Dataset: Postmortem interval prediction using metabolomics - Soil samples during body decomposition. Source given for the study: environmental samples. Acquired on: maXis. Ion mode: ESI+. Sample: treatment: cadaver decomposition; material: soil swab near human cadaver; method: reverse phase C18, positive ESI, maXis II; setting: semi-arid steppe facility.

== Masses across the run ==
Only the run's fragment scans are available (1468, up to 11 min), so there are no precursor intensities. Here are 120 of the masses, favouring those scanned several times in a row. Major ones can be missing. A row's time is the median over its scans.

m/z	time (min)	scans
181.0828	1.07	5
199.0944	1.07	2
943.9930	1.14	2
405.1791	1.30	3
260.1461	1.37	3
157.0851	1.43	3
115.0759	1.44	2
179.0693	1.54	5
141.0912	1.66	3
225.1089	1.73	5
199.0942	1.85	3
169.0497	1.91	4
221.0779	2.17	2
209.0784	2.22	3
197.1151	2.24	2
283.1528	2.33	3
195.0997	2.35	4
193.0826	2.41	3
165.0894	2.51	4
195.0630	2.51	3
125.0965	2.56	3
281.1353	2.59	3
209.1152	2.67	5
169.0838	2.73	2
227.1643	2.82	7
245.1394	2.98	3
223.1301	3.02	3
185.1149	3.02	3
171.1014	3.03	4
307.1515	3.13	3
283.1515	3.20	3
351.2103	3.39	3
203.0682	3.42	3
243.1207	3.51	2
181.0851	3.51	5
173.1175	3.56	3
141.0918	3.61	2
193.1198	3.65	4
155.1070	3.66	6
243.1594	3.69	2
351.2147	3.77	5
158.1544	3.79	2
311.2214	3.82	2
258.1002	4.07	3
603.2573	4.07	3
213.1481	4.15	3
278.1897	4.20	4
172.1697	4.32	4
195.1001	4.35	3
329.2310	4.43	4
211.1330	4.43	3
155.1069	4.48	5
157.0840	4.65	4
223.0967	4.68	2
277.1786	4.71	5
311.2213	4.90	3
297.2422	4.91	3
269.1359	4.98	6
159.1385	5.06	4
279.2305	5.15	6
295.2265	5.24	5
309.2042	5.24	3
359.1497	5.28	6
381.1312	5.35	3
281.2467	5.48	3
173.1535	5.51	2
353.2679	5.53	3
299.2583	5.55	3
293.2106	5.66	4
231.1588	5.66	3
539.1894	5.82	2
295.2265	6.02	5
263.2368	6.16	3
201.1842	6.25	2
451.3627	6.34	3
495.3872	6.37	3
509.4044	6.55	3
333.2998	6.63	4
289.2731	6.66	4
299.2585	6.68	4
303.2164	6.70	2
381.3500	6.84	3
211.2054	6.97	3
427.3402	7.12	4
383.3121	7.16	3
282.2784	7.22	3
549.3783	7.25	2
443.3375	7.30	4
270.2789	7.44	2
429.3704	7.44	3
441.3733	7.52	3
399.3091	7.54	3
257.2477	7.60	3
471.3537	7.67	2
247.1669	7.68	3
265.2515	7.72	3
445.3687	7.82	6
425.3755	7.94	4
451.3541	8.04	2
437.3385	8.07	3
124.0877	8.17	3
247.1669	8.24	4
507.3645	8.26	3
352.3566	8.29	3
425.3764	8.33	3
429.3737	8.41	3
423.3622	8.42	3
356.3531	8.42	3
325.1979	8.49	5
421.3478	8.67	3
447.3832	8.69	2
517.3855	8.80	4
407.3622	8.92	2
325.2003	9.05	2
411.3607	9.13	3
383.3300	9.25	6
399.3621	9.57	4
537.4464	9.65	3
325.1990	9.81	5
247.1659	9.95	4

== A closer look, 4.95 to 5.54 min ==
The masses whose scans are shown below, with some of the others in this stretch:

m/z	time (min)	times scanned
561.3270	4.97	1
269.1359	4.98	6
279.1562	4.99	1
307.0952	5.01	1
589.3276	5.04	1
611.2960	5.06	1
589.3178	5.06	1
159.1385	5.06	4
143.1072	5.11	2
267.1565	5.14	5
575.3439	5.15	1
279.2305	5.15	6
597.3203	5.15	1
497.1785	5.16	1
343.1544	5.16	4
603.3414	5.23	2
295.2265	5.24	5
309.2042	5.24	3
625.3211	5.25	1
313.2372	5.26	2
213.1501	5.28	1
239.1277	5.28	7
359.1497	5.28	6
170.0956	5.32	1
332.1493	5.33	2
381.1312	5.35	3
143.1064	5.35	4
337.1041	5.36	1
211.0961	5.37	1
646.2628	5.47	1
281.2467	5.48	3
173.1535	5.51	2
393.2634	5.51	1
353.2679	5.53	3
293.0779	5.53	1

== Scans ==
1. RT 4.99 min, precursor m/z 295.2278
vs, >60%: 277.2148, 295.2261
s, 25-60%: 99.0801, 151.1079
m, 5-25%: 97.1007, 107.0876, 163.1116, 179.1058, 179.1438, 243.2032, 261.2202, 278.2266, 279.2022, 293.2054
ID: Tentative composition C18H31O3+. (p = 0.85).
Peak assignments: 295.2261 = C18H31O3+ (precursor); 277.2148 = C18H29O2+; 179.1438 = C12H19O+; 179.1058 = C11H15O2+; 163.1116 = C11H15O+; 99.0801 = C6H11O+; 97.1007 = C7H13+

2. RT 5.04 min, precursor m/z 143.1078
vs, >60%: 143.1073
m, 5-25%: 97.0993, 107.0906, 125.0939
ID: The ion is C8H15O2+. A better scan would help confirm this.

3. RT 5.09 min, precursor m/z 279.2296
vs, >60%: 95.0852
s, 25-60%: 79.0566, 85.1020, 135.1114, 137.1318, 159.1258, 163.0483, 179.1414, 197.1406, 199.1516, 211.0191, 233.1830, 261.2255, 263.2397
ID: By mass alone: 135.1114 C5H15N2O2+, 85.1020 C6H13+. No formula scored well. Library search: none.

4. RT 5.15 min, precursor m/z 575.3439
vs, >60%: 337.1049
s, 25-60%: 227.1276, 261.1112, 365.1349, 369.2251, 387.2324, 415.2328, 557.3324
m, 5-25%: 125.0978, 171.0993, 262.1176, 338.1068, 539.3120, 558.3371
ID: Tentative composition C29H51O11+.

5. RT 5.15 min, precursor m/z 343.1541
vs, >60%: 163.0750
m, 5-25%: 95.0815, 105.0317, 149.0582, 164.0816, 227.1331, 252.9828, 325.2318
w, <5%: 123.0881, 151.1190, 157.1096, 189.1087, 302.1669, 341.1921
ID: [M+H]+ of C20H22O5; best candidate, uncertain: Di(propylene glycol) dibenzoate, CC(COCC(C)OC(=O)c1ccccc1)OC(=O)c1ccccc1. (p = 0.54). Class: Benzene and substituted derivatives.
Peak assignments: 163.0750 = C10H11O2+; 149.0582 = C9H9O2+; 105.0317 = C7H5O+
Ranked candidates for C20H22O5 [M+H]+: Di(propylene glycol) dibenzoate, CC(COCC(C)OC(=O)c1ccccc1)OC(=O)c1ccccc1: 0.54; 2-(2-benzoyloxypropoxy)propyl benzoate, CC(COC(=O)c1ccccc1)OCC(C)OC(=O)c1ccccc1: 0.06; 3-(3-benzoyloxypropoxy)propyl benzoate, O=C(OCCCOCCCOC(=O)c1ccccc1)c1ccccc1: 0.06; something else: 0.34

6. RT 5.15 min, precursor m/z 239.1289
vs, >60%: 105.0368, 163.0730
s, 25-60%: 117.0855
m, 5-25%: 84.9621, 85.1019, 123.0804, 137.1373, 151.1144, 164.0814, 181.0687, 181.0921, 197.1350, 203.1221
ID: The ion is C13H19O4+. A better scan would help confirm this.

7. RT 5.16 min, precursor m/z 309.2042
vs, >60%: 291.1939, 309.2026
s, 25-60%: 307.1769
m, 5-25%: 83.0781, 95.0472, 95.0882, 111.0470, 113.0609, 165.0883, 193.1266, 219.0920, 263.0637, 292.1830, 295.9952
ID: Tentative composition C18H29O4+. A better scan would help confirm this.

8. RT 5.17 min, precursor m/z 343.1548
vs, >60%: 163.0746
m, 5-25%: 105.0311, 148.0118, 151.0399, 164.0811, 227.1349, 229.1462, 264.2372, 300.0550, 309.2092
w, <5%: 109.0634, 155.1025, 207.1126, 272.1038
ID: [M+H]+ of C20H22O5; best candidate, uncertain: Di(propylene glycol) dibenzoate, CC(COCC(C)OC(=O)c1ccccc1)OC(=O)c1ccccc1. (p = 0.63).
Peak assignments: 163.0746 = C10H11O2+; 151.0399 = C8H7O3+; 109.0634 = C7H9O+
Ranked candidates for C20H22O5 [M+H]+: Di(propylene glycol) dibenzoate, CC(COCC(C)OC(=O)c1ccccc1)OC(=O)c1ccccc1: 0.63; 2-(2-benzoyloxypropoxy)propyl benzoate, CC(COC(=O)c1ccccc1)OCC(C)OC(=O)c1ccccc1: 0.04; something else: 0.33

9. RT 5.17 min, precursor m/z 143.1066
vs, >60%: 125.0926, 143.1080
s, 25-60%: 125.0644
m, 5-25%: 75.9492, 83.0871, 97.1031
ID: Likely formula C8H14O2 ([M+H]+, ion C8H15O2+).

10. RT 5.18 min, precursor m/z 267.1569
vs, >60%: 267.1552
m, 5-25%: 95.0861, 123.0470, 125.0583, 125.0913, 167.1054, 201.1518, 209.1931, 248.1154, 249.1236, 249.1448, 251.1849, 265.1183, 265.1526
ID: Precursor loses H2O to 249.1448. By mass alone: 95.0861 C7H11+. No formula scored well. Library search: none.

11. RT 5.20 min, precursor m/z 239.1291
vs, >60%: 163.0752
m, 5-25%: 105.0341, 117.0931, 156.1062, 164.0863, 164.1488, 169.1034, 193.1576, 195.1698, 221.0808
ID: Likely formula C13H18O4 ([M+H]+, ion C13H19O4+). (p = 0.83). Class: Benzene and substituted derivatives. A better scan would help confirm this.
Peak assignments: 163.0752 = C10H11O2+; 105.0341 = C7H5O+
Ranked candidates for C13H18O4 [M+H]+: 1-(2-hydroxypropoxy)propan-2-yl benzoate, CC(O)COCC(C)OC(=O)c1ccccc1: 0.29; 1-(1-hydroxypropan-2-yloxy)propan-2-yl benzoate, CC(CO)OCC(C)OC(=O)c1ccccc1: 0.06; something else: 0.65

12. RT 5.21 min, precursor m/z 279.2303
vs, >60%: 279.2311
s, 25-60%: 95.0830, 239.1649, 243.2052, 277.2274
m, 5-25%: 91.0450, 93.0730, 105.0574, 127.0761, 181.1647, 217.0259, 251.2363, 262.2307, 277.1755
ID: Tentative composition C18H31O2+. A better scan would help confirm this.

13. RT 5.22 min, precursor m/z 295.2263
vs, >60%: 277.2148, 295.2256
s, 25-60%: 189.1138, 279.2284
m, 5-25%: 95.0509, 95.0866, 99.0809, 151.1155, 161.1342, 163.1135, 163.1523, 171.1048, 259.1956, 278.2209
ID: Tentative composition C18H31O3+.

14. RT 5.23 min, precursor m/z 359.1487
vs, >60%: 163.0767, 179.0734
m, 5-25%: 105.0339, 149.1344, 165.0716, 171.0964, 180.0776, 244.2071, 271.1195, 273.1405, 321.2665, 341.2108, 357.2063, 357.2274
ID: Likely formula C20H22O6 ([M+H]+, ion C20H23O6+). (p = 0.82).
Peak assignments: 271.1195 = C13H19O6+; 165.0716 = C13H9+; 163.0767 = C10H11O2+; 105.0339 = C7H5O+

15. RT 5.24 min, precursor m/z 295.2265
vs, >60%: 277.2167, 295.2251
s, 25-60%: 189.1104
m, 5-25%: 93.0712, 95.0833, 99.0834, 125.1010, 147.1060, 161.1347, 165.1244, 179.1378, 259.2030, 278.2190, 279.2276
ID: The ion is C18H31O3+. (p = 0.99).
Peak assignments: 295.2251 = C18H31O3+ (precursor); 277.2167 = C18H29O2+; 259.2030 = C18H27O+; 93.0712 = C7H9+

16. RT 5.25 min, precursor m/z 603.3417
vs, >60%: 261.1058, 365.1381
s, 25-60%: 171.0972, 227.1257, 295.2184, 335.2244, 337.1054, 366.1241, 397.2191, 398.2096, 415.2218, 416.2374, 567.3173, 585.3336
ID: Tentative composition C30H51O12+. A better scan would help confirm this. Some main peaks are unassigned, so the spectrum may be mixed.

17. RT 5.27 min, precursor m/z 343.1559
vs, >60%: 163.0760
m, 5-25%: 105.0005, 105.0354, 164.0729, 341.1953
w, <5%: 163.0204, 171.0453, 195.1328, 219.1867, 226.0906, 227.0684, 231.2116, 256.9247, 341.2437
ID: [M+H]+ of C20H22O5; a weak lead is Di(propylene glycol) dibenzoate, CC(COCC(C)OC(=O)c1ccccc1)OC(=O)c1ccccc1 or something close to it. (p = 0.57).
Peak assignments: 163.0760 = C10H11O2+
Ranked candidates for C20H22O5 [M+H]+: Di(propylene glycol) dibenzoate, CC(COCC(C)OC(=O)c1ccccc1)OC(=O)c1ccccc1: 0.43; something else: 0.57

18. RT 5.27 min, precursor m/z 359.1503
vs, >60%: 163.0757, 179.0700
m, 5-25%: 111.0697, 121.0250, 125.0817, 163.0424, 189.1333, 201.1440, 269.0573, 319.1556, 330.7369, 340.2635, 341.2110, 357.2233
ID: Likely formula C20H22O6 ([M+H]+, ion C20H23O6+). A better scan would help confirm this. (p = 0.76).
Peak assignments: 179.0700 = C10H11O3+; 163.0757 = C10H11O2+

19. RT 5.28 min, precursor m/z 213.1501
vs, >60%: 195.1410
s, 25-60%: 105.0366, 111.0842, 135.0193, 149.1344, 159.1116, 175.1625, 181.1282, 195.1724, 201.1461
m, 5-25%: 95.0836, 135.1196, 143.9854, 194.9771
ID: Tentative composition C12H21O3+. A better scan would help confirm this. Some main peaks are unassigned, so the spectrum may be mixed.

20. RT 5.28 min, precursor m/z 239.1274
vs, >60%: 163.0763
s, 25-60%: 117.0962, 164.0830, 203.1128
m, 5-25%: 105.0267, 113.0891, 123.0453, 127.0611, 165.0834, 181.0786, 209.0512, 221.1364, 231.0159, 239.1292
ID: The ion is C13H19O4+. A better scan would help confirm this.

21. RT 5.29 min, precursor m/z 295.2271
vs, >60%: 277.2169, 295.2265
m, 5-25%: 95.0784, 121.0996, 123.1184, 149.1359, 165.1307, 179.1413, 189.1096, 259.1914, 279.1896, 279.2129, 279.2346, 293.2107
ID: Tentative composition C18H31O3+. (p = 0.85).
Peak assignments: 295.2265 = C18H31O3+ (precursor); 277.2169 = C18H29O2+; 179.1413 = C12H19O+; 123.1184 = C9H15+; 121.0996 = C9H13+

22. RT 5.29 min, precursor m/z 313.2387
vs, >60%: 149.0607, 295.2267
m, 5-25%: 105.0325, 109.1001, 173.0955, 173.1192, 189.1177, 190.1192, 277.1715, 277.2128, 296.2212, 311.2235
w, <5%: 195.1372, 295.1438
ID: The ion is C18H33O4+. A better scan would help confirm this. (p = 0.96).
Peak assignments: 295.2267 = C18H31O3+; 277.2128 = C18H29O2+; 195.1372 = C12H19O2+; 149.0607 = C9H9O2+; 109.1001 = C8H13+; 105.0325 = C7H5O+

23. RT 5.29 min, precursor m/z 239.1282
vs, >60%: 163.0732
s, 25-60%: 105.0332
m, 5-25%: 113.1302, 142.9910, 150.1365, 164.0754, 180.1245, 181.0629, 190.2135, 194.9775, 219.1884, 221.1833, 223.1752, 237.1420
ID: The ion is C13H19O4+. A better scan would help confirm this. Some main peaks are unassigned, so the spectrum may be mixed.

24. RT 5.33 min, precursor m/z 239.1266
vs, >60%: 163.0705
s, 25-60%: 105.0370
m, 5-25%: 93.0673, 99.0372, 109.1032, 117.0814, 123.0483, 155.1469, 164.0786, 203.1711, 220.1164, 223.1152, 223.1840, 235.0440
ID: The ion is C13H19O4+. A better scan would help confirm this. Some main peaks are unassigned, so the spectrum may be mixed.

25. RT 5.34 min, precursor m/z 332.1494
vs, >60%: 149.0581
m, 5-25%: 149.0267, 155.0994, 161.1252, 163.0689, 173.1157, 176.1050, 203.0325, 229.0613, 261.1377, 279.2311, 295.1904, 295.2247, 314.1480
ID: Tentative composition C18H22NO5+. A better scan would help confirm this. (p = 0.80).
Peak assignments: 203.0325 = C11H7O4+; 173.1157 = C9H17O3+; 149.0581 = C9H9O2+

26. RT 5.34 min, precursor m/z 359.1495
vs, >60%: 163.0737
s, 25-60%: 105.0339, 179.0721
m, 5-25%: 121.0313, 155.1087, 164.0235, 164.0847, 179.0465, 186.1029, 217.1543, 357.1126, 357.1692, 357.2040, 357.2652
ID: Tentative composition C20H23O6+. (p = 0.65).
Peak assignments: 179.0721 = C10H11O3+; 163.0737 = C10H11O2+; 105.0339 = C7H5O+

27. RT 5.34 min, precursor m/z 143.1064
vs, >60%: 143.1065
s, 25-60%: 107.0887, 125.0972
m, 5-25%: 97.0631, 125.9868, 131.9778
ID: Likely formula C8H14O2 ([M+H]+, ion C8H15O2+).

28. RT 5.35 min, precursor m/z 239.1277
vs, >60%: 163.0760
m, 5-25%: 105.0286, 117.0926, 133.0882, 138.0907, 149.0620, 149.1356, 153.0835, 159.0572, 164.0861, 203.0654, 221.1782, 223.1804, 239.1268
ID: Likely formula C13H18O4 ([M+H]+, ion C13H19O4+). (p = 0.93). Class: Benzene and substituted derivatives. A better scan would help confirm this.
Peak assignments: 239.1268 = C13H19O4+ (precursor); 163.0760 = C10H11O2+; 117.0926 = C6H13O2+

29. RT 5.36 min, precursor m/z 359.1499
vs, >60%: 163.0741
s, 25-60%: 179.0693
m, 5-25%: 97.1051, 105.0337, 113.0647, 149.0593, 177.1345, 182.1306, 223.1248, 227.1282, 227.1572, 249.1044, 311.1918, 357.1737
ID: Likely formula C20H22O6 ([M+H]+, ion C20H23O6+). A better scan would help confirm this. (p = 0.74).
Peak assignments: 227.1282 = C12H19O4+; 179.0693 = C10H11O3+; 163.0741 = C10H11O2+; 149.0593 = C9H9O2+; 105.0337 = C7H5O+

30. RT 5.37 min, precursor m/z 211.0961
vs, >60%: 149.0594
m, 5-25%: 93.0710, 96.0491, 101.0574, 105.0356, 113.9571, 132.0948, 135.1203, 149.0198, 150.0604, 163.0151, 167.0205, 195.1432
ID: Likely 2-(2-Hydroxyethoxy)ethyl benzoate, O=C(OCCOCCO)c1ccccc1 (C11H14O4, [M+H]+). (p = 0.71). Class: Benzene and substituted derivatives. A better scan would help confirm this.
Peak assignments: 149.0594 = C9H9O2+ (piece *CCOC(=O)c1ccccc1); 93.0710 = C7H9+
Ranked candidates for C11H14O4 [M+H]+: 2-(2-Hydroxyethoxy)ethyl benzoate, O=C(OCCOCCO)c1ccccc1: 0.71; something else: 0.29

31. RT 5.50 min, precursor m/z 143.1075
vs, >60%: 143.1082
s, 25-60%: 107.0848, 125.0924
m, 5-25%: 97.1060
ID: The ion is C8H15O2+. A better scan would help confirm this.

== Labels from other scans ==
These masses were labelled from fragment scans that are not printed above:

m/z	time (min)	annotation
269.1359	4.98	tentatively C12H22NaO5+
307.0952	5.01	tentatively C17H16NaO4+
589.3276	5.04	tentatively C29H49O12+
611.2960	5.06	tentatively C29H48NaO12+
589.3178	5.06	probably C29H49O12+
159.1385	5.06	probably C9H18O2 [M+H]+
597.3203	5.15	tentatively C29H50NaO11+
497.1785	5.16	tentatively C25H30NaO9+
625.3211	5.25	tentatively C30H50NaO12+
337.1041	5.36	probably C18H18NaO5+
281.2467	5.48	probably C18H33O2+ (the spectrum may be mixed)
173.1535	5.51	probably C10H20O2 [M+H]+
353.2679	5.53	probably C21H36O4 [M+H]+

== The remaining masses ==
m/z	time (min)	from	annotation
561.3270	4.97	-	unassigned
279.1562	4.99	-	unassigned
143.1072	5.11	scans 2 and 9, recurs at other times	probably C8H14O2 [M+H]+ (perhaps background, or a peak's tail)
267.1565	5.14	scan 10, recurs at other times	unassigned (perhaps background, or a peak's tail)
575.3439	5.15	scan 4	tentatively C29H51O11+
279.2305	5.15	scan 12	tentatively C18H31O2+
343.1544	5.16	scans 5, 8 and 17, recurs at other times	tentatively Di(propylene glycol) dibenzoate, C20H22O5 [M+H]+, usually a lab contaminant (perhaps background, or a peak's tail)
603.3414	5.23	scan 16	tentatively C30H51O12+ (the spectrum may be mixed)
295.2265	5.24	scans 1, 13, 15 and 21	tentatively C18H31O3+
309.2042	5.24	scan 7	tentatively C18H29O4+
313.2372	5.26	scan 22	probably C18H33O4+
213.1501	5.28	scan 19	tentatively C12H21O3+ (the spectrum may be mixed)
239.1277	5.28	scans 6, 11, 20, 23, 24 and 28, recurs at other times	probably C13H18O4 [M+H]+ (perhaps background, or a peak's tail)
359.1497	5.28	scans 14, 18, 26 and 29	probably C20H22O6 [M+H]+
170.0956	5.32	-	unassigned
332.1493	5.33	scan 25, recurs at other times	tentatively C18H22NO5+ (perhaps background, or a peak's tail)
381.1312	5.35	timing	probably [M+Na]+ of the molecule that gives 359.1497 (C20H22O6)
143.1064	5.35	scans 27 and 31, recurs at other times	probably C8H14O2 [M+H]+ (perhaps background, or a peak's tail)
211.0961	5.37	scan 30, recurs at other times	likely 2-(2-Hydroxyethoxy)ethyl benzoate, C11H14O4 [M+H]+, usually a lab contaminant (perhaps background, or a peak's tail)
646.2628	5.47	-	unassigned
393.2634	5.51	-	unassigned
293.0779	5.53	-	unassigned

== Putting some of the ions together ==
- At 5.28 min, 2 masses probably come from one molecule, C20H22O6: 359.1497 [M+H]+ and 381.1312 [M+Na]+.